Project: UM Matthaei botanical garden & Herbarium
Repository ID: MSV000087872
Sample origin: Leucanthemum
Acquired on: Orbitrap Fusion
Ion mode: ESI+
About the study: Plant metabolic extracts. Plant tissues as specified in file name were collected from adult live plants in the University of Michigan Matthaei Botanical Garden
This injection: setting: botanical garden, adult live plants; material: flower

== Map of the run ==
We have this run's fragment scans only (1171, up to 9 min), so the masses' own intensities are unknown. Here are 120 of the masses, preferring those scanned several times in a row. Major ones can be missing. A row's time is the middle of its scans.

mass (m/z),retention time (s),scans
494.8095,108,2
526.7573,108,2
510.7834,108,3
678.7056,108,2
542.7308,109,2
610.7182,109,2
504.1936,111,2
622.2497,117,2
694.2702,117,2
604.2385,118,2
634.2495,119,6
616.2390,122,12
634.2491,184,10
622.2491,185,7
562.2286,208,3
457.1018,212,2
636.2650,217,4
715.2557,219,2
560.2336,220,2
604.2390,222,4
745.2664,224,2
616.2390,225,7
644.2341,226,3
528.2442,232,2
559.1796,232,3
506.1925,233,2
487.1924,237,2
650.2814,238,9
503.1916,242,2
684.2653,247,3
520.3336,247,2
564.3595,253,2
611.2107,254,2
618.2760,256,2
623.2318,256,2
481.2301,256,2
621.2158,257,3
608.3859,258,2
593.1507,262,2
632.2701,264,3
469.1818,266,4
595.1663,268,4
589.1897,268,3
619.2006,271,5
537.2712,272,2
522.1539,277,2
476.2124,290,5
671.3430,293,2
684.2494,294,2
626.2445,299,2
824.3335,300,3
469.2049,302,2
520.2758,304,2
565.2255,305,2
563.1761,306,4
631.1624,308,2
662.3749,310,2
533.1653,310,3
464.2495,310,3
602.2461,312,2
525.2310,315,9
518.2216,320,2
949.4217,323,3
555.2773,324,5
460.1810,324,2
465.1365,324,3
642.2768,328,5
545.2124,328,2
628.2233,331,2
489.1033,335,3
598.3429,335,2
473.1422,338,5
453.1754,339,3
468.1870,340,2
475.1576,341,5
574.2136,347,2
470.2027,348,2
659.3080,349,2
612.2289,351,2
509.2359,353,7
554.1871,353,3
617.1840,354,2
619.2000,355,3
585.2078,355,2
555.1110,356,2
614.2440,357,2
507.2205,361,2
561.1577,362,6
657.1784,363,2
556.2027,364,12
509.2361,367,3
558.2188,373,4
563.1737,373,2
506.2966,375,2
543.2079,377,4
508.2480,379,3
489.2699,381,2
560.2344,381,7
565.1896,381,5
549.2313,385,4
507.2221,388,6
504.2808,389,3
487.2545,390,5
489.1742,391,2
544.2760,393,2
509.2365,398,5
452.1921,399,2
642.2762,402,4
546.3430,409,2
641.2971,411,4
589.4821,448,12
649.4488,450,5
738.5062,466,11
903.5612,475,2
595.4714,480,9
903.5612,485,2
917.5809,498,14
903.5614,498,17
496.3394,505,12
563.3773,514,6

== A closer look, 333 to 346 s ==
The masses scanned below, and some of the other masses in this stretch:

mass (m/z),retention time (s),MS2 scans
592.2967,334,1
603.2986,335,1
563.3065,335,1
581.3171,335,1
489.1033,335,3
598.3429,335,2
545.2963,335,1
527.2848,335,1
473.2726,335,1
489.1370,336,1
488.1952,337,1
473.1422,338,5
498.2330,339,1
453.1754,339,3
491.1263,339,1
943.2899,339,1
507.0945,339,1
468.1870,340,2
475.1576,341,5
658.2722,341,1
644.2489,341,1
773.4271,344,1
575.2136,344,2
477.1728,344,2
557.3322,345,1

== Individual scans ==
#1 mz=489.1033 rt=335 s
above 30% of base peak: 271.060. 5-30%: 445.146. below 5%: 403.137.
Best ion formula, uncertain: C23H21O12+. A better scan would help confirm this. Confidence 0.77.
Annotated peaks: 271.060 = C15H11O5+
Ranked candidates for C23H20O12 [M+H]+: COc1c2c(cc3occ(-c4ccc(OC5OC(C(=O)O)C(O)C(O)C5O)cc4)c(=O)c13)OCO2: 0.09; O=C(O)C1OC(Oc2cc3oc4c(c(=O)c3c(O)c2O)CCc2cc(O)ccc2-4)C(O)C(O)C1O: 0.06; not listed: 0.85

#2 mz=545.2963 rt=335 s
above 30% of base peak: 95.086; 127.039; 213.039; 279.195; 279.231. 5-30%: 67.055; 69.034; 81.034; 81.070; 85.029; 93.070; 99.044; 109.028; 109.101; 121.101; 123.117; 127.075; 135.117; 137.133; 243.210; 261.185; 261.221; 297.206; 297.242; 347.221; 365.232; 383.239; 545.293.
Best ion formula, uncertain: C27H45O11+. Confidence 0.82.
Annotated peaks: 67.055 = C5H7+; 69.034 = C4H5O+; 81.034 = C5H5O+; 81.070 = C6H9+; 85.029 = C4H5O2+; 93.070 = C7H9+; 95.086 = C7H11+; 99.044 = C5H7O2+; 109.028 = C6H5O2+; 109.101 = C8H13+; 121.101 = C9H13+; 123.117 = C9H15+; 127.039 = C6H7O3+; 127.075 = C7H11O2+; 135.117 = C10H15+; 137.133 = C10H17+; 213.039 = C9H9O6+; 243.210 = C18H27+; 261.185 = C17H25O2+; 261.221 = C18H29O+; 279.195 = C17H27O3+; 279.231 = C18H31O2+; 297.206 = C17H29O4+; 297.242 = C18H33O3+; 347.221 = C21H31O4+; 365.232 = C21H33O5+; 545.293 = precursor
Ranked candidates for C27H44O11 [M+H]+: C=CC(=C)CCC=C(C)CCC=C(C)COC1OC(CO)C(OC2OC(CO)C(O)C(O)C2O)C(O)C1O: 0.07; CC1=CCC2C(C)(COC(=O)CC(C)(O)CC(=O)O)CCCC2(C)C1COC1OC(CO)C(O)C(O)C1O: 0.03; not listed: 0.90

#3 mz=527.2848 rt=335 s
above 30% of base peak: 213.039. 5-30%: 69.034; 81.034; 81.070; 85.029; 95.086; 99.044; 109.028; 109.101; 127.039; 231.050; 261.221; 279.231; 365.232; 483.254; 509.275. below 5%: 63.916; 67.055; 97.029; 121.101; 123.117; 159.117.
Best ion formula, uncertain: C27H43O10+. A better scan would help confirm this. Confidence 0.61.
Annotated peaks: 69.034 = C4H5O+; 81.034 = C5H5O+; 81.070 = C6H9+; 85.029 = C4H5O2+; 95.086 = C7H11+; 97.029 = C5H5O2+; 99.044 = C5H7O2+; 109.028 = C6H5O2+; 109.101 = C8H13+; 121.101 = C9H13+; 123.117 = C9H15+; 127.039 = C6H7O3+; 159.117 = C12H15+; 213.039 = C9H9O6+; 231.050 = C9H11O7+; 261.221 = C18H29O+; 279.231 = C18H31O2+; 365.232 = C21H33O5+; 509.275 = C27H41O9+ (loss of H2O)

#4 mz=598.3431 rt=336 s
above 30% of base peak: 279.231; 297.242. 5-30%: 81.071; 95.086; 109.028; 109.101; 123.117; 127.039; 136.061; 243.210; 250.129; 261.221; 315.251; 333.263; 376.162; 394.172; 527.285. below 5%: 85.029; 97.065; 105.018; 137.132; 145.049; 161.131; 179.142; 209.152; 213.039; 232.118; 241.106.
Best ion formula, uncertain: C27H52NO13+. Another ion of the same compound would help confirm this. Confidence 0.87.
Annotated peaks: 81.071 = C6H9+; 85.029 = C4H5O2+; 95.086 = C7H11+; 109.028 = C6H5O2+; 109.101 = C8H13+; 123.117 = C9H15+; 127.039 = C6H7O3+; 145.049 = C6H9O4+; 232.118 = C10H18NO5+; 243.210 = C18H27+; 250.129 = C10H20NO6+; 261.221 = C18H29O+; 279.231 = C18H31O2+; 297.242 = C18H33O3+; 315.251 = C18H35O4+; 333.263 = C18H37O5+; 394.172 = C16H28NO10+; 527.285 = C27H43O10+

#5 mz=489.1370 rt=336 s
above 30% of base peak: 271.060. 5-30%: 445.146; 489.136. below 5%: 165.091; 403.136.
Best ion formula, uncertain: C24H25O11+. A better scan would help confirm this. Confidence 0.72.
Annotated peaks: 271.060 = C15H11O5+; 489.136 = precursor

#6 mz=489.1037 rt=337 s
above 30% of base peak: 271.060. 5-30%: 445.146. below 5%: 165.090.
Best ion formula, uncertain: C23H21O12+. A better scan would help confirm this. Confidence 0.77.
Annotated peaks: 271.060 = C15H11O5+
Ranked candidates for C23H20O12 [M+H]+: COc1c2c(cc3occ(-c4ccc(OC5OC(C(=O)O)C(O)C(O)C5O)cc4)c(=O)c13)OCO2: 0.09; O=C(O)C1OC(Oc2cc3oc4c(c(=O)c3c(O)c2O)CCc2cc(O)ccc2-4)C(O)C(O)C1O: 0.06; not listed: 0.85

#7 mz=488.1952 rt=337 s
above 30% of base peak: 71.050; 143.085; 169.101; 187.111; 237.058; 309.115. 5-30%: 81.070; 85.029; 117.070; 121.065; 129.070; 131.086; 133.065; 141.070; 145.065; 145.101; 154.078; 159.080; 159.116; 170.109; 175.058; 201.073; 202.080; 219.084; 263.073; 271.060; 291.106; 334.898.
Formula candidates: C22H34NO9S+ 0.52; C25H30NO9+ 0.08. If C22H34NO9S+: assigned product ions: 263.073 C14H15O3S+, 237.058 C12H13O3S+, 219.084 C13H15OS+, 201.073 C13H13S+, 187.111 C13H15O+, 175.058 C11H11S+, 169.101 C13H13+, 159.116 C12H15+, 159.080 C11H11O+, 145.101 C11H13+, 145.065 C10H9O+, 143.085 C11H11+, 141.070 C11H9+, 133.065 C9H9O+, 131.086 C10H11+, 129.070 C10H9+, 121.065 C8H9O+, 117.070 C9H9+, 85.029 C4H5O2+, 81.070 C6H9+, 71.050 C4H7O+.

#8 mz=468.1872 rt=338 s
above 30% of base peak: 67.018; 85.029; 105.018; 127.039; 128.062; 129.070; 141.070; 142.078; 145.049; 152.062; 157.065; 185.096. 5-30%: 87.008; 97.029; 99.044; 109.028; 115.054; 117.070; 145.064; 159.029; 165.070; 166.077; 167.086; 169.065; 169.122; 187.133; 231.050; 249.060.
Likely formula C22H26O10 ([M+NH4]+, ion C22H30NO10+). Confidence 1.00. Class: Fatty Acyls.
Annotated peaks: 67.018 = C4H3O+; 85.029 = C4H5O2+; 87.008 = C3H3O3+; 97.029 = C5H5O2+; 99.044 = C5H7O2+; 105.018 = C3H5O4+; 109.028 = C6H5O2+; 115.054 = C9H7+; 117.070 = C9H9+; 127.039 = C6H7O3+; 128.062 = C10H8+•; 129.070 = C10H9+; 141.070 = C11H9+; 142.078 = C11H10+•; 145.049 = C6H9O4+; 145.064 = C10H9O+; 152.062 = C12H8+•; 157.065 = C11H9O+; 159.029 = C6H7O5+; 165.070 = C13H9+; 167.086 = C13H11+; 169.065 = C12H9O+; 169.122 = C10H17O2+; 185.096 = C13H13O+; 187.133 = C10H19O3+; 231.050 = C9H11O7+; 249.060 = C9H13O8+

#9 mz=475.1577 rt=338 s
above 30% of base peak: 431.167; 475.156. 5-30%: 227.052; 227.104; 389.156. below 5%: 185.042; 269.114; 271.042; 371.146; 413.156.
Likely formula C22H28O10 ([M+Na]+, ion C22H28NaO10+). Confidence 0.96.
Annotated peaks: 227.052 = C8H12NaO6+; 227.104 = C13H16NaO2+; 271.042 = C9H12NaO8+; 389.156 = C19H26NaO7+ (loss of C3H2O3); 413.156 = C21H26NaO7+ (loss of CH2O3); 431.167 = C21H28NaO8+ (loss of CO2); 475.156 = precursor

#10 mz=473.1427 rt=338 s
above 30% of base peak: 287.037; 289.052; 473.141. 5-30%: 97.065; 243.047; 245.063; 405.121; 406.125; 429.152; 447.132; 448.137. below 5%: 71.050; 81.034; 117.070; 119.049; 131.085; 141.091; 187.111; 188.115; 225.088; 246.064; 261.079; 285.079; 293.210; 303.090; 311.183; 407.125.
Appears at about the same time as scan 8, and together they fit one molecule, C22H26O10, as [M+NH4]+ there and [M+Na]+ here. So this ion is probably C22H26NaO10+.
Annotated peaks: 97.065 = C6H9O+; 243.047 = C8H12NaO7+; 245.063 = C8H14NaO7+; 287.037 = C9H12NaO9+; 289.052 = C9H14NaO9+; 405.121 = C20H21O9+ (loss of C2H5NaO); 429.152 = C21H26NaO8+ (loss of CO2); 473.141 = precursor

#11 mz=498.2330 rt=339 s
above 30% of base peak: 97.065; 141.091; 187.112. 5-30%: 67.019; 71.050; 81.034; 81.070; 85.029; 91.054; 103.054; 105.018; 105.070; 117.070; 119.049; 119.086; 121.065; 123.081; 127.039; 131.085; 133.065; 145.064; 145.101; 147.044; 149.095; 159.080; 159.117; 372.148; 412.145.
Best ion formula, uncertain: C24H36NO10+. Confidence 0.57.
Annotated peaks: 67.019 = C4H3O+; 71.050 = C4H7O+; 81.034 = C5H5O+; 81.070 = C6H9+; 85.029 = C4H5O2+; 91.054 = C7H7+; 97.065 = C6H9O+; 103.054 = C8H7+; 105.018 = C3H5O4+; 105.070 = C8H9+; 117.070 = C9H9+; 119.049 = C8H7O+; 119.086 = C9H11+; 121.065 = C8H9O+; 123.081 = C8H11O+; 127.039 = C6H7O3+; 131.085 = C10H11+; 133.065 = C9H9O+; 141.091 = C8H13O2+; 145.064 = C10H9O+; 145.101 = C11H13+; 147.044 = C9H7O2+; 149.095 = C10H13O+; 159.080 = C11H11O+; 159.117 = C12H15+; 187.112 = C13H15O+

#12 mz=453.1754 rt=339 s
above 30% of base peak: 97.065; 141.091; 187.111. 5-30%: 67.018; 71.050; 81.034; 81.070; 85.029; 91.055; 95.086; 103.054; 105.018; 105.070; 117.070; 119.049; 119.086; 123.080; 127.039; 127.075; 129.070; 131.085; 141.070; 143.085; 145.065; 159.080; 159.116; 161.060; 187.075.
Elutes with scan 9, and the two masses fit one molecule, C22H28O10, as [M+Na]+ there and [M+H]+ here. That would make the ion C22H29O10+.
Annotated peaks: 67.018 = C4H3O+; 71.050 = C4H7O+; 81.034 = C5H5O+; 81.070 = C6H9+; 85.029 = C4H5O2+; 91.055 = C7H7+; 95.086 = C7H11+; 97.065 = C6H9O+; 103.054 = C8H7+; 105.018 = C3H5O4+; 105.070 = C8H9+; 117.070 = C9H9+; 119.049 = C8H7O+; 119.086 = C9H11+; 123.080 = C8H11O+; 127.039 = C6H7O3+; 127.075 = C7H11O2+; 129.070 = C10H9+; 131.085 = C10H11+; 141.070 = C11H9+; 141.091 = C8H13O2+; 143.085 = C11H11+; 145.065 = C10H9O+; 159.080 = C11H11O+; 159.116 = C12H15+; 161.060 = C10H9O2+; 187.075 = C12H11O2+; 187.111 = C13H15O+

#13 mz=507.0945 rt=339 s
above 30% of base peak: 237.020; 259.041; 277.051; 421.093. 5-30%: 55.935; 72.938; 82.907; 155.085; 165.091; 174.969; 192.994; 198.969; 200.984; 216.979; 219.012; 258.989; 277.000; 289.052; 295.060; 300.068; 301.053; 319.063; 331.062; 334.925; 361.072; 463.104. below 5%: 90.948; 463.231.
Precursor loses CO2 to 463.104, C3H2O3 to 421.093. Low-mass fragments fit 155.085 C12H11+. Formula candidates: C14H23N2O18+ 0.15.

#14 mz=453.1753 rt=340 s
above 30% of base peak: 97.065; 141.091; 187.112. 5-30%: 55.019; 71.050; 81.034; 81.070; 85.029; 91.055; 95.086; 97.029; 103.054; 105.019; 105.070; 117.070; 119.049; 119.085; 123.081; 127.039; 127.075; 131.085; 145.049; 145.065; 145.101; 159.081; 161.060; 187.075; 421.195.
Appears at about the same time as scan 9, and the two masses fit one molecule, C22H28O10, as [M+Na]+ there and [M+H]+ here. So this ion is probably C22H29O10+.
Annotated peaks: 55.019 = C3H3O+; 71.050 = C4H7O+; 81.034 = C5H5O+; 81.070 = C6H9+; 85.029 = C4H5O2+; 91.055 = C7H7+; 95.086 = C7H11+; 97.029 = C5H5O2+; 97.065 = C6H9O+; 103.054 = C8H7+; 105.019 = C3H5O4+; 105.070 = C8H9+; 117.070 = C9H9+; 119.049 = C8H7O+; 119.085 = C9H11+; 123.081 = C8H11O+; 127.039 = C6H7O3+; 127.075 = C7H11O2+; 131.085 = C10H11+; 141.091 = C8H13O2+; 145.049 = C6H9O4+; 145.065 = C10H9O+; 145.101 = C11H13+; 159.081 = C11H11O+; 161.060 = C10H9O2+; 187.075 = C12H11O2+; 187.112 = C13H15O+

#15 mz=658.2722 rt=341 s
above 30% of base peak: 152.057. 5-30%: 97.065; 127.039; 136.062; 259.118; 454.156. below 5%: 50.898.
Formula candidates: C30H44NO15+ 0.34.

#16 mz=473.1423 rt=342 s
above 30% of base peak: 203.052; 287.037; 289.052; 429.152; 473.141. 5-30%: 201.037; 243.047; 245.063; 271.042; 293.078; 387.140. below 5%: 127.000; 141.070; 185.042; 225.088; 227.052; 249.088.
Appears at about the same time as scan 8, and together they fit one molecule, C22H26O10, as [M+NH4]+ there and [M+Na]+ here. The ion is then C22H26NaO10+.
Annotated peaks: 201.037 = C6H10NaO6+; 203.052 = C6H12NaO6+; 227.052 = C8H12NaO6+; 243.047 = C8H12NaO7+; 245.063 = C8H14NaO7+; 249.088 = C15H14NaO2+; 271.042 = C9H12NaO8+; 287.037 = C9H12NaO9+; 289.052 = C9H14NaO9+; 293.078 = C16H14NaO4+; 387.140 = C19H24NaO7+ (loss of C3H2O3); 429.152 = C21H26NaO8+ (loss of CO2); 473.141 = precursor

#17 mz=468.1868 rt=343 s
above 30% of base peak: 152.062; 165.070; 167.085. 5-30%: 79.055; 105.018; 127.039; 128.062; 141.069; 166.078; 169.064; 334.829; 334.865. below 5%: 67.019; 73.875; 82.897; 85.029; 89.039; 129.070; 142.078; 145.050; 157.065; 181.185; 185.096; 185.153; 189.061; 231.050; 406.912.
[M+NH4]+ of C22H26O10; a weak lead is CC#CC#CC#CC=CCCC(COC(=O)CC(=O)O)OC1OC(CO)C(O)C(O)C1O or something close to it. Confidence 0.51. Class: Fatty Acyls.
Annotated peaks: 67.019 = C4H3O+; 79.055 = C6H7+; 105.018 = C3H5O4+; 127.039 = C6H7O3+; 128.062 = C10H8+•; 129.070 = C10H9+; 141.069 = C11H9+; 152.062 = C12H8+•; 165.070 = C13H9+; 166.078 = C13H10+•; 167.085 = C13H11+; 169.064 = C12H9O+; 185.153 = C11H21O2+
Ranked candidates for C22H26O10 [M+NH4]+: CC#CC#CC#CC=CCCC(COC(=O)CC(=O)O)OC1OC(CO)C(O)C(O)C1O: 0.18; not listed: 0.82

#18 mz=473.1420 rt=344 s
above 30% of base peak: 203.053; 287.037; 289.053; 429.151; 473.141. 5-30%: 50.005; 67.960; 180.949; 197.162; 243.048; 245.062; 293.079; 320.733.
Elutes with scan 17, and the two masses fit one molecule, C22H26O10, as [M+NH4]+ there and [M+Na]+ here. So this ion is probably C22H26NaO10+.
Annotated peaks: 203.053 = C6H12NaO6+; 243.048 = C8H12NaO7+; 245.062 = C8H14NaO7+; 287.037 = C9H12NaO9+; 289.053 = C9H14NaO9+; 293.079 = C16H14NaO4+; 429.151 = C21H26NaO8+ (loss of CO2); 473.141 = precursor

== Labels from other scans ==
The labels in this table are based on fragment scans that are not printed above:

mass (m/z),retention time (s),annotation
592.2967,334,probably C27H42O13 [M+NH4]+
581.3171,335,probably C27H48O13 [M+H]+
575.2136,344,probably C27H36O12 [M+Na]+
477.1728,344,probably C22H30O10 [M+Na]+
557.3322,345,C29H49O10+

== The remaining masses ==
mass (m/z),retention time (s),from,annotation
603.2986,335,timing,probably [M+Na]+ of the molecule that gives 581.3171 (C27H48O13)
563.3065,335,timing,probably [M+H-H2O]+ of the molecule that gives 581.3171 (C27H48O13)
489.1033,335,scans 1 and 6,tentatively C23H21O12+
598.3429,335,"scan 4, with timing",probably [M+NH4]+ of the molecule that gives 581.3171 (C27H48O13)
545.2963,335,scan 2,tentatively C27H45O11+
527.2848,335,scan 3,tentatively C27H43O10+
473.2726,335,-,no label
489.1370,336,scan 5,tentatively C24H25O11+
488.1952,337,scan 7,no label
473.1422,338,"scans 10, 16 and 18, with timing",probably [M+Na]+ of the molecule that gives 468.1870 (C22H26O10)
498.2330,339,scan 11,tentatively C24H36NO10+
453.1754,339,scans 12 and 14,probably C22H28O10 [M+H]+
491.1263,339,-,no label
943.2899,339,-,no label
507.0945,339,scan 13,no label
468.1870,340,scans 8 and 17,"tentatively CC#CC#CC#CC=CCCC(COC(=O)CC(=O)O)OC1OC(CO)C(O)C(O)C1O or an isomer, C22H26O10 [M+NH4]+"
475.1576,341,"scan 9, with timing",probably [M+Na]+ of the molecule that gives 453.1754 (C22H28O10)
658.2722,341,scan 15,no label
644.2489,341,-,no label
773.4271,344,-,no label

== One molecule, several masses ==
- At 335 s, 4 masses probably come from one molecule, C27H48O13: 581.3171 [M+H]+, 603.2986 [M+Na]+, 598.3429 [M+NH4]+ and 563.3065 [M+H-H2O]+.
- At 339 s, 2 masses probably come from one molecule, C22H28O10: 453.1754 [M+H]+ and 475.1576 [M+Na]+.
- At 340 s, 2 masses probably come from one molecule, tentatively CC#CC#CC#CC=CCCC(COC(=O)CC(=O)O)OC1OC(CO)C(O)C(O)C1O or an isomer (C22H26O10): 468.1870 [M+NH4]+ and 473.1422 [M+Na]+.